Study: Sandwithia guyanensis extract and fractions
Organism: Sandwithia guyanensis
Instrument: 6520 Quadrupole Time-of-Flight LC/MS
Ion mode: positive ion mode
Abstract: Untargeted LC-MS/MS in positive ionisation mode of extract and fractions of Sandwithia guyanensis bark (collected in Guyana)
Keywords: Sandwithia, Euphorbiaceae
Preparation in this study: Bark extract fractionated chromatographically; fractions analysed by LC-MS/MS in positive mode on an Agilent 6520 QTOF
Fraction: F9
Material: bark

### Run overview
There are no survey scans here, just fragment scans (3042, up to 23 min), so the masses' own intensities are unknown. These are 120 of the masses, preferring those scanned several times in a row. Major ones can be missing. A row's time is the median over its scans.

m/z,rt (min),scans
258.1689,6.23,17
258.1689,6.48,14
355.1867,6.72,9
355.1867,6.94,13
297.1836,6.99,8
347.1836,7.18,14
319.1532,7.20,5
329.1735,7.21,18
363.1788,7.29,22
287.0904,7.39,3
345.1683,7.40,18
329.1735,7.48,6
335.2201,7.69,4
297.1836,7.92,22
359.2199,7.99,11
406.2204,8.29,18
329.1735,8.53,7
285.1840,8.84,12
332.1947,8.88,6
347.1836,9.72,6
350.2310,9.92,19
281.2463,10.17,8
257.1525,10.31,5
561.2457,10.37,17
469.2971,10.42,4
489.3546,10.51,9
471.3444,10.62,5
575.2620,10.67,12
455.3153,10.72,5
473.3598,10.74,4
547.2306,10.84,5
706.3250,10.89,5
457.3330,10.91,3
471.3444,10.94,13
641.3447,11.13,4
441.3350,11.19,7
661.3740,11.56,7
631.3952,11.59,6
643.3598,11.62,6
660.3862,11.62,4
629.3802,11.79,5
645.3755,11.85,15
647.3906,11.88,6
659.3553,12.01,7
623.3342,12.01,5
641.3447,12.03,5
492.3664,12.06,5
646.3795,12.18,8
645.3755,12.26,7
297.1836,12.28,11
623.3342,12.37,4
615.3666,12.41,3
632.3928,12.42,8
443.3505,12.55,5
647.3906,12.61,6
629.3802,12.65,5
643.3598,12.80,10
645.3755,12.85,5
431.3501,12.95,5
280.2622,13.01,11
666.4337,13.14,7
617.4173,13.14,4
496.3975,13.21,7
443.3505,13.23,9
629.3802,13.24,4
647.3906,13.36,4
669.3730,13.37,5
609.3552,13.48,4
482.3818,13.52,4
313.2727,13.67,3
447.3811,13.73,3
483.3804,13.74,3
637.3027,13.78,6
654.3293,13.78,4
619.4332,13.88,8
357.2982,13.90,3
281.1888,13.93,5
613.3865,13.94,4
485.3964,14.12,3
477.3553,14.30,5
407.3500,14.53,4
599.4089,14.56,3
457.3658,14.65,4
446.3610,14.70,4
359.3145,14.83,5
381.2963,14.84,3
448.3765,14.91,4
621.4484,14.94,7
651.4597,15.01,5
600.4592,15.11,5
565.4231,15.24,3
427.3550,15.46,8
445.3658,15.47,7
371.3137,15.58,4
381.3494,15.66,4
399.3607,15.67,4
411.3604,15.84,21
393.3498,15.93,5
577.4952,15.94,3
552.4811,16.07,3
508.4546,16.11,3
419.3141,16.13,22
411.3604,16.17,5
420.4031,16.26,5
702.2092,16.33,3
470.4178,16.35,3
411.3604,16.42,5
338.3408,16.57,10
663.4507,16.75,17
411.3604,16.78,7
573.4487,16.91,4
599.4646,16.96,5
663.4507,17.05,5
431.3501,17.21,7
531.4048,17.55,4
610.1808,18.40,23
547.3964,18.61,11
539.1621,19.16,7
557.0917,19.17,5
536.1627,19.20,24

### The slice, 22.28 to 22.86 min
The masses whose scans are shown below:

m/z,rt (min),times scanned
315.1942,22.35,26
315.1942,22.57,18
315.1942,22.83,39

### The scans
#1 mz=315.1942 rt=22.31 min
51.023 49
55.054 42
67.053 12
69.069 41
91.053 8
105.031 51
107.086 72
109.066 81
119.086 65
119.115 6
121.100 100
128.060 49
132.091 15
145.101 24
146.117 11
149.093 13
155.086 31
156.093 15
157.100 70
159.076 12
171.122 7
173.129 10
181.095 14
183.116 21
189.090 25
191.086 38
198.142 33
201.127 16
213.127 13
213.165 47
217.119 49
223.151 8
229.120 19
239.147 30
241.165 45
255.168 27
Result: Ion formula C20H27O3+; adduct and structure open.
Annotated peaks: m/z 51.023 C4H3+; m/z 55.054 C4H7+; m/z 69.069 C5H9+; m/z 91.053 C7H7+; m/z 107.086 C8H11+; m/z 109.066 C7H9O+; m/z 119.086 C9H11+; m/z 121.100 C9H13+; m/z 145.101 C11H13+; m/z 155.086 C12H11+; m/z 156.093 C12H12+•; m/z 157.100 C12H13+; m/z 183.116 C14H15+; m/z 201.127 C14H17O+; m/z 213.127 C15H17O+
Ranked candidates: 0.09 4-Oxoretinoic acid, CC(C=CC1=C(C)C(=O)CCC1(C)C)=CC=CC(C)=CC(=O)O as [M+H]+; 0.06 dihydroxyretinoate, CC(C=CC1=C(C)C(O)CCC1(C)CO)=CC=CC(C)=CC(=O)O as [M+H-H2O]+; 0.85 something else

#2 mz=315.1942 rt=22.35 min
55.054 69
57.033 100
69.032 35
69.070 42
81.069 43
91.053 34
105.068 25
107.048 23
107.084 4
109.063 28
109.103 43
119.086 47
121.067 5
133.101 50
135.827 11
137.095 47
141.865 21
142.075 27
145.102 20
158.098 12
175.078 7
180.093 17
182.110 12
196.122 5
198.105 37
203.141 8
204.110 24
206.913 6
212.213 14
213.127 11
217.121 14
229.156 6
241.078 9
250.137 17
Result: Ion formula C20H27O3+; adduct and structure open.
Annotated peaks: m/z 55.054 C4H7+; m/z 57.033 C3H5O+; m/z 69.070 C5H9+; m/z 81.069 C6H9+; m/z 119.086 C9H11+; m/z 133.101 C10H13+; m/z 137.095 C9H13O+; m/z 145.102 C11H13+; m/z 180.093 C14H12+•; m/z 182.110 C14H14+•; m/z 198.105 C14H14O+•; m/z 213.127 C15H17O+
Ranked candidates for C20H26O3 [M+H]+: 0.06 4-Oxoretinoic acid, CC(C=CC1=C(C)C(=O)CCC1(C)C)=CC=CC(C)=CC(=O)O; 0.04 19-Oxo-all-trans-retinoic acid, CC(C=CC=C(C=O)C=CC1=C(C)CCCC1(C)C)=CC(=O)O; 0.90 something else

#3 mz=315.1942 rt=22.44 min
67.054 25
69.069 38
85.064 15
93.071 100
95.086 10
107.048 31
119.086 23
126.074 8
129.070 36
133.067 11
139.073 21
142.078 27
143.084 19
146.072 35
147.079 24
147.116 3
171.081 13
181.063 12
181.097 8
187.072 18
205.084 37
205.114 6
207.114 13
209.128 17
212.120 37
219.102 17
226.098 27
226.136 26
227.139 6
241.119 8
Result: Ion formula C20H27O3+; adduct and structure open.
Annotated peaks: m/z 67.054 C5H7+; m/z 69.069 C5H9+; m/z 93.071 C7H9+; m/z 95.086 C7H11+; m/z 107.048 C7H7O+; m/z 119.086 C9H11+; m/z 129.070 C10H9+; m/z 142.078 C11H10+•; m/z 146.072 C10H10O+•; m/z 171.081 C12H11O+; m/z 212.120 C15H16O+•; m/z 219.102 C13H15O3+ (loss of C7H12); m/z 226.136 C16H18O+•
Ranked candidates for C20H26O3 [M+H]+: 0.20 C#CC1(O)CCC2C3CCC4=CC(=O)CCC4(O)C3CCC21C; 0.14 C#CC1(O)CCC2C3CC(O)C4=CC(=O)CCC4C3CCC21C; 0.66 something else

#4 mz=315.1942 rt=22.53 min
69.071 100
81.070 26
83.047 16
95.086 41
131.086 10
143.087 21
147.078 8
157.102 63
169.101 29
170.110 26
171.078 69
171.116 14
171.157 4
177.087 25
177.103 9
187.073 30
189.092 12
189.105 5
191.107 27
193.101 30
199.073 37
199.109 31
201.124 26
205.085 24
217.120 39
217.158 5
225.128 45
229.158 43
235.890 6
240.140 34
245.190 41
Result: Ion formula C20H27O3+; adduct and structure open.
Annotated peaks: m/z 69.071 C5H9+; m/z 81.070 C6H9+; m/z 95.086 C7H11+; m/z 131.086 C10H11+; m/z 157.102 C12H13+; m/z 169.101 C13H13+; m/z 171.116 C13H15+; m/z 189.092 C12H13O2+; m/z 191.107 C12H15O2+; m/z 205.085 C12H13O3+; m/z 217.158 C15H21O+ (loss of C5H6O2); m/z 225.128 C16H17O+ (loss of C4H10O2); m/z 229.158 C16H21O+ (loss of C4H6O2); m/z 245.190 C17H25O+ (loss of C3H2O2)
Ranked candidates for C20H26O3 [M+H]+: 0.15 Jolkinolide A, CC1=C2C(=CC3C4(C)CCCC(C)(C)C4CCC34OC24)OC1=O; 0.04 8-hydroxy-12-oxoabieta-9(11),13-dien-20-oic 8,20-lactone, CC(C)C1=CC23CCC4C(C)(C)CCCC4(C(=O)O2)C3=CC1=O; 0.81 something else

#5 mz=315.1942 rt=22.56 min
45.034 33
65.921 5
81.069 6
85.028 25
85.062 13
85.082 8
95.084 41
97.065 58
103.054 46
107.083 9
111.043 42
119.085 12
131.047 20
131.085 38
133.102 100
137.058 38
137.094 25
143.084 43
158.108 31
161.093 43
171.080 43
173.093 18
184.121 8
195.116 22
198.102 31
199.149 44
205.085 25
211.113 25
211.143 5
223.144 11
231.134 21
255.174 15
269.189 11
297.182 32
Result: Ion formula C20H27O3+; adduct and structure open.
Annotated peaks: m/z 45.034 C2H5O+; m/z 85.028 C4H5O2+; m/z 97.065 C6H9O+; m/z 103.054 C8H7+; m/z 111.043 C6H7O2+; m/z 131.085 C10H11+; m/z 133.102 C10H13+; m/z 171.080 C12H11O+; m/z 195.116 C15H15+; m/z 199.149 C15H19+; m/z 205.085 C12H13O3+; m/z 211.113 C15H15O+; m/z 255.174 C18H23O+ (loss of C2H4O2)
Ranked candidates for C20H26O3 [M+H]+: 0.13 Jatrophatrione, CC1=CC2=CC(C)CC2C(=O)C2(C)C(=O)CC(C)(C)C2CC1=O; 0.04 CC12CC(=O)C3C(CCC4=CC(=O)CCC43C)C1CCCC2=O; 0.03 CC1CC2=CC(=O)CCC2(C)C2C(=O)CC3(C)C(=O)CCC3C12; 0.80 something else

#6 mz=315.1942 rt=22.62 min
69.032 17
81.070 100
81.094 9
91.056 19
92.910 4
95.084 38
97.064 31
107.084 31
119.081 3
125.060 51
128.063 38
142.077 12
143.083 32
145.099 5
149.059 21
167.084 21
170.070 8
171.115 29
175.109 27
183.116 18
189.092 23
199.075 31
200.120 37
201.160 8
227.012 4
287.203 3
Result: Ion formula C20H27O3+; adduct and structure open.
Annotated peaks: m/z 81.070 C6H9+; m/z 97.064 C6H9O+; m/z 125.060 C7H9O2+; m/z 128.063 C10H8+•; m/z 142.077 C11H10+•; m/z 183.116 C14H15+; m/z 199.075 C13H11O2+; m/z 200.120 C14H16O+•

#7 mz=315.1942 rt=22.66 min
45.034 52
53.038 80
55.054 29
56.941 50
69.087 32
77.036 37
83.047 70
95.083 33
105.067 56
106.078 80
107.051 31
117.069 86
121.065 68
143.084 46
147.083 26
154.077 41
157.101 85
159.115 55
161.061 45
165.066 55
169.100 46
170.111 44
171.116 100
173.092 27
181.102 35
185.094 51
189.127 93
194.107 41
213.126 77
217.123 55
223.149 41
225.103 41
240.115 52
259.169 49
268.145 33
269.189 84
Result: Ion formula C20H27O3+; adduct and structure open.
Annotated peaks: m/z 45.034 C2H5O+; m/z 53.038 C4H5+; m/z 55.054 C4H7+; m/z 106.078 C8H10+•; m/z 117.069 C9H9+; m/z 121.065 C8H9O+; m/z 154.077 C12H10+•; m/z 157.101 C12H13+; m/z 169.100 C13H13+; m/z 171.116 C13H15+; m/z 181.102 C14H13+; m/z 189.127 C13H17O+; m/z 217.123 C14H17O2+ (loss of C6H10O); m/z 223.149 C17H19+ (loss of C3H8O3); m/z 240.115 C16H16O2+•; m/z 259.169 C17H23O2+ (loss of C3H4O); m/z 268.145 C18H20O2+•; m/z 269.189 C19H25O+ (loss of CH2O2)

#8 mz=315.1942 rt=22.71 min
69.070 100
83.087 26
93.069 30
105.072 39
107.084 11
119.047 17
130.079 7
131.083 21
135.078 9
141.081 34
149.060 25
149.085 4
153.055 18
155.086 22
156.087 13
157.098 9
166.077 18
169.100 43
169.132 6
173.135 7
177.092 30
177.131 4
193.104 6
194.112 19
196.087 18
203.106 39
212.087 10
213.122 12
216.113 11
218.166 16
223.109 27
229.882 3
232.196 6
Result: Ion formula C20H27O3+; adduct and structure open.
Annotated peaks: m/z 69.070 C5H9+; m/z 93.069 C7H9+; m/z 149.060 C9H9O2+; m/z 153.055 C8H9O3+; m/z 155.086 C12H11+; m/z 166.077 C13H10+•; m/z 177.092 C11H13O2+; m/z 203.106 C13H15O2+; m/z 218.166 C15H22O+•

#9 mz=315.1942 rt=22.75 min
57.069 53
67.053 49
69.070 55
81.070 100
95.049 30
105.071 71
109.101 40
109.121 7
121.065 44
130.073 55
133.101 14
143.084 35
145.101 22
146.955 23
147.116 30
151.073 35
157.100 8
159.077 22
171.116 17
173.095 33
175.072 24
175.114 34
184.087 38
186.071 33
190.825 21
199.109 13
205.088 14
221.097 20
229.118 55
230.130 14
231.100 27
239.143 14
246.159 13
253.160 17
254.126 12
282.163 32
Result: Ion formula C20H27O3+; adduct and structure open.
Annotated peaks: m/z 57.069 C4H9+; m/z 67.053 C5H7+; m/z 69.070 C5H9+; m/z 81.070 C6H9+; m/z 95.049 C6H7O+; m/z 105.071 C8H9+; m/z 109.101 C8H13+; m/z 121.065 C8H9O+; m/z 133.101 C10H13+; m/z 145.101 C11H13+; m/z 171.116 C13H15+; m/z 230.130 C15H18O2+•; m/z 239.143 C17H19O+ (loss of C3H8O2); m/z 253.160 C18H21O+ (loss of C2H6O2); m/z 282.163 C19H22O2+•
Ranked candidates for C20H26O3 [M+H]+: 0.13 Jolkinolide A, CC1=C2C(=CC3C4(C)CCCC(C)(C)C4CCC34OC24)OC1=O; 0.87 something else

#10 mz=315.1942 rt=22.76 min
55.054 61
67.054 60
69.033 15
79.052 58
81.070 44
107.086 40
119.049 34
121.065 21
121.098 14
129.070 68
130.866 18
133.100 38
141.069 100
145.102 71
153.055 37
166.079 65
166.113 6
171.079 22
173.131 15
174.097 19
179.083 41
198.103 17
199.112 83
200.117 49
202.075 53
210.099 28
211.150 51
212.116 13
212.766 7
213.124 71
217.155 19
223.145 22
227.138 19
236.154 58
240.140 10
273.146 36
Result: Ion formula C20H27O3+; adduct and structure open.
Annotated peaks: m/z 55.054 C4H7+; m/z 67.054 C5H7+; m/z 69.033 C4H5O+; m/z 81.070 C6H9+; m/z 107.086 C8H11+; m/z 119.049 C8H7O+; m/z 121.065 C8H9O+; m/z 129.070 C10H9+; m/z 141.069 C11H9+; m/z 145.102 C11H13+; m/z 153.055 C8H9O3+; m/z 166.079 C13H10+•; m/z 199.112 C14H15O+

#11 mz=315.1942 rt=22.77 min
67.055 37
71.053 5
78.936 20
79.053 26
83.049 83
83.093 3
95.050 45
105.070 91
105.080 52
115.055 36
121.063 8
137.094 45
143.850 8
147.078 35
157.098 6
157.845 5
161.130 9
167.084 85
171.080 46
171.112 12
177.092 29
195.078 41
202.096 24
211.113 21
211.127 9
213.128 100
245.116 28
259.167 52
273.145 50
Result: Ion formula C20H27O3+; adduct and structure open.
Annotated peaks: m/z 67.055 C5H7+; m/z 83.049 C5H7O+; m/z 95.050 C6H7O+; m/z 105.070 C8H9+; m/z 115.055 C9H7+; m/z 171.080 C12H11O+; m/z 177.092 C11H13O2+; m/z 211.113 C15H15O+; m/z 213.128 C15H17O+

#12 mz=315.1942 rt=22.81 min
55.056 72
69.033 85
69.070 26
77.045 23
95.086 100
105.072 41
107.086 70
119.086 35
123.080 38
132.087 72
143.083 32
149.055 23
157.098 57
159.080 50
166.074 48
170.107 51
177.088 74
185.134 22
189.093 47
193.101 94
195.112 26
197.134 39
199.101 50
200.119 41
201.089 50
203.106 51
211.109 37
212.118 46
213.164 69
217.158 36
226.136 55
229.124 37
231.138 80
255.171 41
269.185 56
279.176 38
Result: Ion formula C20H27O3+; adduct and structure open.

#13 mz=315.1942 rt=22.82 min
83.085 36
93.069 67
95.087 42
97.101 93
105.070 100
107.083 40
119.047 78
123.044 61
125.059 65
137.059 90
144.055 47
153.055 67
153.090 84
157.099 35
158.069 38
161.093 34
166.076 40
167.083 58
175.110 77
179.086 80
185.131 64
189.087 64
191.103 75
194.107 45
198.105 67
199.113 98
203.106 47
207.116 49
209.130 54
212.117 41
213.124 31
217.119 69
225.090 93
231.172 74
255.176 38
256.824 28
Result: Ion formula C20H27O3+; adduct and structure open.

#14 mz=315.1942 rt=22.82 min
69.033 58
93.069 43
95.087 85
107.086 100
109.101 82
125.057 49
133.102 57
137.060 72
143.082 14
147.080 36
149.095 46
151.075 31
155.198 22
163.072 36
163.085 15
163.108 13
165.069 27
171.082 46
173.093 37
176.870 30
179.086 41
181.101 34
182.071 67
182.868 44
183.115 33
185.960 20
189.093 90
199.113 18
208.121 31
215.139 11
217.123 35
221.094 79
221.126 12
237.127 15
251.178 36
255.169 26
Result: Ion formula C20H27O3+; adduct and structure open.

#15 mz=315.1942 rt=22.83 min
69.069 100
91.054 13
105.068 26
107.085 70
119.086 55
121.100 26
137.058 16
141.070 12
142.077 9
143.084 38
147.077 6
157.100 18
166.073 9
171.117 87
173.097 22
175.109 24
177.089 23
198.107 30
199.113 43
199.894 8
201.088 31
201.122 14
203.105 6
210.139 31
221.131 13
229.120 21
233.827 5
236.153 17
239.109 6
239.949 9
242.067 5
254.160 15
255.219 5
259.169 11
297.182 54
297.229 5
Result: Ion formula C20H27O3+; adduct and structure open.
Annotated peaks: m/z 69.069 C5H9+; m/z 91.054 C7H7+; m/z 107.085 C8H11+; m/z 119.086 C9H11+; m/z 121.100 C9H13+; m/z 141.070 C11H9+; m/z 157.100 C12H13+; m/z 171.117 C13H15+; m/z 173.097 C12H13O+; m/z 259.169 C17H23O2+ (loss of C3H4O)

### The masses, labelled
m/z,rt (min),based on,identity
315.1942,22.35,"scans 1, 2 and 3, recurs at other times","C20H27O3+ (perhaps background, or a peak's tail)"
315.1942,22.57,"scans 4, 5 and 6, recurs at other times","C20H27O3+ (perhaps background, or a peak's tail)"
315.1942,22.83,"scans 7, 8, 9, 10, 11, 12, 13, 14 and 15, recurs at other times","C20H27O3+ (perhaps background, or a peak's tail)"